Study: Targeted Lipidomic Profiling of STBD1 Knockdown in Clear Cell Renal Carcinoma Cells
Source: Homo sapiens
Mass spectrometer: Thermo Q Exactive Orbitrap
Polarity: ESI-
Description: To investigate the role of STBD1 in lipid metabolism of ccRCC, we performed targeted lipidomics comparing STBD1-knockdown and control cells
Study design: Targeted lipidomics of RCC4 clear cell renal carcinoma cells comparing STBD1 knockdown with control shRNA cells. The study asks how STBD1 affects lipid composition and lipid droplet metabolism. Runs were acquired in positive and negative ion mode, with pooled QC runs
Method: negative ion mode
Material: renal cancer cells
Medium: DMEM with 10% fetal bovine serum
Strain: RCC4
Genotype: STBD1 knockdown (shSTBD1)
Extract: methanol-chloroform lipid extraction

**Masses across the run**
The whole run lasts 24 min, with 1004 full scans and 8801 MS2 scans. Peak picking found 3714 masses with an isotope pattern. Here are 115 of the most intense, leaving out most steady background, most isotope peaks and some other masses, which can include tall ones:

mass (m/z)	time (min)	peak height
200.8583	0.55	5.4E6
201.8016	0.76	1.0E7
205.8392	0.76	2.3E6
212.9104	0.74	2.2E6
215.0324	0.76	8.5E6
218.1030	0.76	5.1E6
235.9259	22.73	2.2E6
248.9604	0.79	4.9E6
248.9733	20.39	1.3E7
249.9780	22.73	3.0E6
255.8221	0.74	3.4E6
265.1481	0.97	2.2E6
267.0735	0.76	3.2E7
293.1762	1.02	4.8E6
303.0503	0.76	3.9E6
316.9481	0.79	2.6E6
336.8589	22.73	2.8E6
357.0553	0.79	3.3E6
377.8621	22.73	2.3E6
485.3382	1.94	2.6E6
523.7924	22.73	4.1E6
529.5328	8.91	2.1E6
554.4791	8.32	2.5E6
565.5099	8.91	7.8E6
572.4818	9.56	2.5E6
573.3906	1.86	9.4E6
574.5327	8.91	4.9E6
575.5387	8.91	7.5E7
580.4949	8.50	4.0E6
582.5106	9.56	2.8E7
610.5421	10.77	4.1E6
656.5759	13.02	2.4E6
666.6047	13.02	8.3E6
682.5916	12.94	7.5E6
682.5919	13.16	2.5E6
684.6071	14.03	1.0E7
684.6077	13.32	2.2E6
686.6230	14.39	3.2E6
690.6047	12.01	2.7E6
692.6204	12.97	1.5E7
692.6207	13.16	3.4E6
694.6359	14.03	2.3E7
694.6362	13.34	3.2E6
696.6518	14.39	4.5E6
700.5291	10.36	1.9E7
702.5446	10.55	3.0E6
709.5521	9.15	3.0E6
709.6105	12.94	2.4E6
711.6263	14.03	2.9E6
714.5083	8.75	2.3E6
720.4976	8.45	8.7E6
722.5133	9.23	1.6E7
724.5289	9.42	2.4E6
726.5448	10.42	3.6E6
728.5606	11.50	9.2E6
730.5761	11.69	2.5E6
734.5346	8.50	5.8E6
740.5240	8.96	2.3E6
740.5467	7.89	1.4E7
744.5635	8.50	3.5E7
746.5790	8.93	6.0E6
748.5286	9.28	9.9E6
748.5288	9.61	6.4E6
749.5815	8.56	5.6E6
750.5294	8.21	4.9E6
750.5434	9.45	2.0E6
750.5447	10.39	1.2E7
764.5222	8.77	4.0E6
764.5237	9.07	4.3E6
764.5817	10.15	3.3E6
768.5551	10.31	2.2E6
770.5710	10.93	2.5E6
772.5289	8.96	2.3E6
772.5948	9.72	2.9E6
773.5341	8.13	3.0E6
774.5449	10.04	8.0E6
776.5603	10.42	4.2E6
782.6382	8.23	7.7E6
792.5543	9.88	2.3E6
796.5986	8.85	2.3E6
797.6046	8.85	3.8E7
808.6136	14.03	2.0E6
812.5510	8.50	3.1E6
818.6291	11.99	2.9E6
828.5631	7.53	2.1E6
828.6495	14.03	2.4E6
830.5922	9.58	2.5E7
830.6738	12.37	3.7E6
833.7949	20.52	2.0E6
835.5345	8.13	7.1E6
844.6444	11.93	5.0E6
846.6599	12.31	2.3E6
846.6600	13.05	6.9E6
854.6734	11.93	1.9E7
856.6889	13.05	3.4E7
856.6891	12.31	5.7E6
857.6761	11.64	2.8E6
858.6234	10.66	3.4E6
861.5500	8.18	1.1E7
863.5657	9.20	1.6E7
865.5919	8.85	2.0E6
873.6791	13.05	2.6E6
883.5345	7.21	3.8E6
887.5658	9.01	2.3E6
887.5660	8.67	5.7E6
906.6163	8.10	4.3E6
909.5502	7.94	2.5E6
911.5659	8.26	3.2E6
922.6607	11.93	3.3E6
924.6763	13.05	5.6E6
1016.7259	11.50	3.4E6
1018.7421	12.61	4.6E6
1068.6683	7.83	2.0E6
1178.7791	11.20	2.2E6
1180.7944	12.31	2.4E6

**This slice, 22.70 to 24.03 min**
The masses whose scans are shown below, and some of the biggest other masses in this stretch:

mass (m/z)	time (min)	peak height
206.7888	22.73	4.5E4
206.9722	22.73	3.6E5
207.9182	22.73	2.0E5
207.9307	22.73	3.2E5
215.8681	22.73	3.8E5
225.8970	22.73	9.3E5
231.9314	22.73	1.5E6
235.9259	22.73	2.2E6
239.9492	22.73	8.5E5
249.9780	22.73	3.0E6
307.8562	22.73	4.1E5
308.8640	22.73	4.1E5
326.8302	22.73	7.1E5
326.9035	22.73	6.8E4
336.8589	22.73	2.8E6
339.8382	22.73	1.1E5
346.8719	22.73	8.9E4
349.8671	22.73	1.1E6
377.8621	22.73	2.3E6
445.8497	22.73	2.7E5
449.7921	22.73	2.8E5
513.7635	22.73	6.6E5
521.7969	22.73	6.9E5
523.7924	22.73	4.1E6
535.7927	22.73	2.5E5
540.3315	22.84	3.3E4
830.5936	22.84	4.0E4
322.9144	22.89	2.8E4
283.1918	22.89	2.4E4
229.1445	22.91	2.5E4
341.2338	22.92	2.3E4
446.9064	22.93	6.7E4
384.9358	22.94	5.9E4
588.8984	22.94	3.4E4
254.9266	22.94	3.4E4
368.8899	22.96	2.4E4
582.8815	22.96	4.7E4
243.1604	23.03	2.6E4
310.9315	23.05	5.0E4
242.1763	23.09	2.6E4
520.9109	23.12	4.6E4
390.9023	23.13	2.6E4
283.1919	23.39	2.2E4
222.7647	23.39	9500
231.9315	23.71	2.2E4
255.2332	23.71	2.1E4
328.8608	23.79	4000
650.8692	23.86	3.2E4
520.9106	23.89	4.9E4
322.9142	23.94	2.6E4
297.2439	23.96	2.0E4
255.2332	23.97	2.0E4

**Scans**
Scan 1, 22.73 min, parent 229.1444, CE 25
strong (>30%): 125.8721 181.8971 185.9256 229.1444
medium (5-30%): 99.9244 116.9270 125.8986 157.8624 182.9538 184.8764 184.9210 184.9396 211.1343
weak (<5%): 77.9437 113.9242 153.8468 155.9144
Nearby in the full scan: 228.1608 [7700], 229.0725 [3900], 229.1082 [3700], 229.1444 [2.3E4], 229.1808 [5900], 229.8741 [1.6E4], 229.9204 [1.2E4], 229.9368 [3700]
Ion formula probably C12H21O4-. A better scan would help confirm this. Some main peaks are unassigned, so the spectrum may be mixed.

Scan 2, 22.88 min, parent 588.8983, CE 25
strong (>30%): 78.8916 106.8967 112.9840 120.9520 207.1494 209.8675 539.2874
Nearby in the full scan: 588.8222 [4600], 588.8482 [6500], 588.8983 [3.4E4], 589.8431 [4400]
Reads as inorganic or metal-containing ion. (p = 0.65)

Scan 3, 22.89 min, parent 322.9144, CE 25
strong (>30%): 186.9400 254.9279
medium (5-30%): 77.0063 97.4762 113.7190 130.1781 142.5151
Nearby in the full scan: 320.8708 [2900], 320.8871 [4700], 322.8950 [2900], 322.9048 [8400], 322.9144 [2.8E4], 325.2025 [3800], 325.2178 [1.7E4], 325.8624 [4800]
Likely salt cluster ion: C2H6O7F3Na2K2-. A better scan would help confirm this. (p = 0.95)

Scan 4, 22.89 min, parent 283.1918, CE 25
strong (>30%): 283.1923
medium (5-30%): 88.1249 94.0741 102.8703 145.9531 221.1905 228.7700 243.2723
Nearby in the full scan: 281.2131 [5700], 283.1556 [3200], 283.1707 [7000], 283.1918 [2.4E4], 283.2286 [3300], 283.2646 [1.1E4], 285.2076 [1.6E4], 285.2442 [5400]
Ion formula probably C16H27O4-. The spectrum may be mixed.

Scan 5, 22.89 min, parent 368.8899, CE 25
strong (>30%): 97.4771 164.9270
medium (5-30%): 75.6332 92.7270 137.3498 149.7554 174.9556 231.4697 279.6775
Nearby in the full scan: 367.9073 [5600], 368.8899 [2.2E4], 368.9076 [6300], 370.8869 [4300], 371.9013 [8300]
Reads as inorganic or metal-containing ion. A better scan would help confirm this. (p = 0.78)

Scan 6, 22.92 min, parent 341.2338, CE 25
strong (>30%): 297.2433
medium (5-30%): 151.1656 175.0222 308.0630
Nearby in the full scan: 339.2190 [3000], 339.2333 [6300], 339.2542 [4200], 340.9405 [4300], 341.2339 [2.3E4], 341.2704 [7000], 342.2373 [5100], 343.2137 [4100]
Ion formula probably C19H33O5-. (p = 0.90).
Annotated peaks: 297.2433 C18H33O3-

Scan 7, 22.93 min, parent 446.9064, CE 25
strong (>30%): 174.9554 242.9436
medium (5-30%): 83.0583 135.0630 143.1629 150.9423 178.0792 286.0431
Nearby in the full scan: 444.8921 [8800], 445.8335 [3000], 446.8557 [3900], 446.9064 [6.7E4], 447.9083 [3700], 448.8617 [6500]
Reads as inorganic or metal-containing ion. A better scan would help confirm this. (p = 0.78)

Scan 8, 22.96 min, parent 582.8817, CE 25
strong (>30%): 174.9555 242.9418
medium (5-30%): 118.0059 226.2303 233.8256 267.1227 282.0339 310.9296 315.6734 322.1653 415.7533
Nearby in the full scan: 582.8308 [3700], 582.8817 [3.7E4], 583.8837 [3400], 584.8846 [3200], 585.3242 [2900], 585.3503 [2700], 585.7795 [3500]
Reads as inorganic or metal-containing ion. A better scan would help confirm this. (p = 0.78)

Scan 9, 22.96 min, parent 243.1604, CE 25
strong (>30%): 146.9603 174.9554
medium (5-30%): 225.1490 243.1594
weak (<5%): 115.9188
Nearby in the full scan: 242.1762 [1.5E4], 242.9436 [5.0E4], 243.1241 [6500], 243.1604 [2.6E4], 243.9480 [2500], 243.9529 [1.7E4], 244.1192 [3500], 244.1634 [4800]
Ion formula probably C13H23O4-. Some main peaks are unassigned, so the spectrum may be mixed. The spectrum may be mixed.

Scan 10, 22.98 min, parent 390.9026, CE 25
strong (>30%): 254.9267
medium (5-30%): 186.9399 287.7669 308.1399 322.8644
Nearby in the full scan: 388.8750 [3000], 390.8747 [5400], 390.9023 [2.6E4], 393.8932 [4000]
Reads as inorganic or metal-containing ion. (p = 0.65)

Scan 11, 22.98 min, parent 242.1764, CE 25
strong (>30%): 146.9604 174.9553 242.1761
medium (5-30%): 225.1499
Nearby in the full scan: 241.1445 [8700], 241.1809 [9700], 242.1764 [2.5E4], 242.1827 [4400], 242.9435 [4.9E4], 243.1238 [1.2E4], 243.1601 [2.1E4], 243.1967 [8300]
Ion formula probably C13H24NO3-. This spectrum alone may not be enough to confirm it. Some main peaks are unassigned, so the spectrum may be mixed.

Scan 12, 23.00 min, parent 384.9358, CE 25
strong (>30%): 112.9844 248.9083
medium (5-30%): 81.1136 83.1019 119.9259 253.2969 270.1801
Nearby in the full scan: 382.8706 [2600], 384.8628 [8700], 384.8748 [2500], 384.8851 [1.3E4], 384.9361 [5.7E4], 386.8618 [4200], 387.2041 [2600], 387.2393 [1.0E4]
Reads as inorganic or metal-containing ion. (p = 0.65)

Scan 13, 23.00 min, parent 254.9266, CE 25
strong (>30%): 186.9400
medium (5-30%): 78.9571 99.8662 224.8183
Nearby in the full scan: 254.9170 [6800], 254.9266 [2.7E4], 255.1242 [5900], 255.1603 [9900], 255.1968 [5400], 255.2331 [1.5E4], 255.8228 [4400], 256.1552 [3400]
Reads as inorganic or metal-containing ion. (p = 0.65) The spectrum may be mixed.

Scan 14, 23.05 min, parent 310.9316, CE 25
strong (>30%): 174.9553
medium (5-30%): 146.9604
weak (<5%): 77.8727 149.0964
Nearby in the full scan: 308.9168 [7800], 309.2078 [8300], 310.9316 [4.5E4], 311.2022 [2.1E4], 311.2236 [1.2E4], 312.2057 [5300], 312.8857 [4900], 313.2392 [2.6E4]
Reads as inorganic or metal-containing ion. (p = 0.65)

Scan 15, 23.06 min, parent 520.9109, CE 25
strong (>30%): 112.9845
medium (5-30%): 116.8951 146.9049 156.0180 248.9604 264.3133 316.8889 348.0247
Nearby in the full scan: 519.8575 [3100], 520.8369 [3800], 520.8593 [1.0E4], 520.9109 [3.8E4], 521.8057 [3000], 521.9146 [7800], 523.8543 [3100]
Reads as inorganic or metal-containing ion. (p = 0.80)

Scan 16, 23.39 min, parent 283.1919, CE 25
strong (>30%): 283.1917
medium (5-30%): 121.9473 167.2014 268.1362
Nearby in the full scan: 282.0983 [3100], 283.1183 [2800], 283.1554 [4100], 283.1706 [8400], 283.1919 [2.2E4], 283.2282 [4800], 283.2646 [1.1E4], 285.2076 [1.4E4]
Ion formula probably C16H27O4-. The spectrum may be mixed.

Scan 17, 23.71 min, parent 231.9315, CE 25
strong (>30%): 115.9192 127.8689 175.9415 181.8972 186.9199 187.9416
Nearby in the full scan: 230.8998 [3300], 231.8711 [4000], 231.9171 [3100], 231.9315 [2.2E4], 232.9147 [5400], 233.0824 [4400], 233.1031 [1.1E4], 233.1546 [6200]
Reads as inorganic or metal-containing ion. (p = 0.80)

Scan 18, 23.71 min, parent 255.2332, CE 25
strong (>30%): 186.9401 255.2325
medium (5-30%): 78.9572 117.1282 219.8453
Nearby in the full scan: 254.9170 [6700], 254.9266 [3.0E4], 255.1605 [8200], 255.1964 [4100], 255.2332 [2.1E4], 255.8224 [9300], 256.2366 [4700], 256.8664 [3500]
Ion formula probably C16H31O2-. Some main peaks are unassigned, so the spectrum may be mixed. The spectrum may be mixed.

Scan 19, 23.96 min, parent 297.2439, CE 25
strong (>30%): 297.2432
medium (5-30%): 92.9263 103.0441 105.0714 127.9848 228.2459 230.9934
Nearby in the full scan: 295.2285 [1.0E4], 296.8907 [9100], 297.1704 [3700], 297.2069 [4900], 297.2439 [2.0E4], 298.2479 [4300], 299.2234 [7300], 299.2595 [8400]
Ion formula probably C18H33O3-.

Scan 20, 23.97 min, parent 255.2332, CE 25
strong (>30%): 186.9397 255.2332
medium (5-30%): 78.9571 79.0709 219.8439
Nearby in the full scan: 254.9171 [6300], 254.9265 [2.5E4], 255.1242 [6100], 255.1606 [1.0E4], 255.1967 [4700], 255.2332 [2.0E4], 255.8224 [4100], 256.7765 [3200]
Ion formula probably C16H31O2-. Some main peaks are unassigned, so the spectrum may be mixed. The spectrum may be mixed.

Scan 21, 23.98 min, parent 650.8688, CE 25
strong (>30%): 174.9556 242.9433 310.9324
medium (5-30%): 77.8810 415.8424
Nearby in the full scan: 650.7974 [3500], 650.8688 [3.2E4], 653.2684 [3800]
Reads as inorganic or metal-containing ion. (p = 0.65)

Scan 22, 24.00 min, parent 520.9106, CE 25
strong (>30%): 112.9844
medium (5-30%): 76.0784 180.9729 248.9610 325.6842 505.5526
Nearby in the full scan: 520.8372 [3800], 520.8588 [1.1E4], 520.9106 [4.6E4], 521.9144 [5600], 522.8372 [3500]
Reads as inorganic or metal-containing ion. (p = 0.80)

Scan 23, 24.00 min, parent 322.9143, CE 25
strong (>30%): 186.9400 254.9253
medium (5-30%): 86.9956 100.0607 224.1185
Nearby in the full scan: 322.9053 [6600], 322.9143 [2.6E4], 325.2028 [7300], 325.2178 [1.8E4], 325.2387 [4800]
Reads as inorganic or metal-containing ion. (p = 0.65)

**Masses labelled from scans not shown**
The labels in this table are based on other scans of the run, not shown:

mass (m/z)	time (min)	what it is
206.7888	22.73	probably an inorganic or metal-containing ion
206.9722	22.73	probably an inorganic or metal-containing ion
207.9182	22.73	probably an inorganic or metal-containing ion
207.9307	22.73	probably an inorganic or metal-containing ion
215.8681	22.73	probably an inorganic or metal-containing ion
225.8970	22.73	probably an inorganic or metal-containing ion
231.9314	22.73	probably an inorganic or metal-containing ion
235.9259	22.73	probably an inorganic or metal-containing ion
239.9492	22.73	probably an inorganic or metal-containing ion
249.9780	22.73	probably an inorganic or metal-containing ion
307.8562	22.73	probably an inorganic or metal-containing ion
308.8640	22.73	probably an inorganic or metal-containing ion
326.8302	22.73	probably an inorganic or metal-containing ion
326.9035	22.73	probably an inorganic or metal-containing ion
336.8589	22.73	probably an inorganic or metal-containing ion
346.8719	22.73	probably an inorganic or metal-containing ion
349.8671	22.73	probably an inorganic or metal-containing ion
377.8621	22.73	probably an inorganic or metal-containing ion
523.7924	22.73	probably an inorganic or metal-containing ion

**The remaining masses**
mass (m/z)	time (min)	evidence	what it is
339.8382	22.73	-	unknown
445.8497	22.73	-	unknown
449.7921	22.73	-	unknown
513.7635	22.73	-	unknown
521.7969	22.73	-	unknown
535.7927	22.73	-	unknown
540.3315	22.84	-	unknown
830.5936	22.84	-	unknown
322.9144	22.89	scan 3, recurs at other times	probably a salt cluster ion (perhaps background, or a peak's tail)
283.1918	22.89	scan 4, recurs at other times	tentatively C16H27O4- (the spectrum may be mixed) (perhaps background, or a peak's tail)
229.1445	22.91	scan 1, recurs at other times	tentatively C12H21O4- (the spectrum may be mixed) (perhaps background, or a peak's tail)
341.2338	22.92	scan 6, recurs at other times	tentatively C19H33O5- (perhaps background, or a peak's tail)
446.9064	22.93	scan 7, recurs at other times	probably an inorganic or metal-containing ion (perhaps background, or a peak's tail)
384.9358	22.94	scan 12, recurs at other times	probably an inorganic or metal-containing ion (perhaps background, or a peak's tail)
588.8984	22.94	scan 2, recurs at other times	probably an inorganic or metal-containing ion (perhaps background, or a peak's tail)
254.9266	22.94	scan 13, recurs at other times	probably an inorganic or metal-containing ion (perhaps background, or a peak's tail)
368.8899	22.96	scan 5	probably an inorganic or metal-containing ion
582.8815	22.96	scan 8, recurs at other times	probably an inorganic or metal-containing ion (perhaps background, or a peak's tail)
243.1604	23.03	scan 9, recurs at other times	tentatively C13H23O4- (the spectrum may be mixed) (perhaps background, or a peak's tail)
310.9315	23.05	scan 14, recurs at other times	probably an inorganic or metal-containing ion (perhaps background, or a peak's tail)
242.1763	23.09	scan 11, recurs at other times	tentatively C13H24NO3- (the spectrum may be mixed) (perhaps background, or a peak's tail)
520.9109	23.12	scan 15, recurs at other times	probably an inorganic or metal-containing ion (perhaps background, or a peak's tail)
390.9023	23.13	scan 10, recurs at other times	probably an inorganic or metal-containing ion (perhaps background, or a peak's tail)
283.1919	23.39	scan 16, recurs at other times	tentatively C16H27O4- (the spectrum may be mixed) (perhaps background, or a peak's tail)
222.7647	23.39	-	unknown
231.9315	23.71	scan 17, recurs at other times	probably an inorganic or metal-containing ion (perhaps background, or a peak's tail)
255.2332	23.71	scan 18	tentatively C16H31O2- (the spectrum may be mixed)
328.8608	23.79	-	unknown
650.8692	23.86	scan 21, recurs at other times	probably an inorganic or metal-containing ion (perhaps background, or a peak's tail)
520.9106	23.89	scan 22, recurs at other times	probably an inorganic or metal-containing ion (perhaps background, or a peak's tail)
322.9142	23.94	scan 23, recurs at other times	probably an inorganic or metal-containing ion (perhaps background, or a peak's tail)
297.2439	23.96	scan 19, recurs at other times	tentatively C18H33O3- (perhaps background, or a peak's tail)
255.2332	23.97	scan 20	tentatively C16H31O2- (the spectrum may be mixed)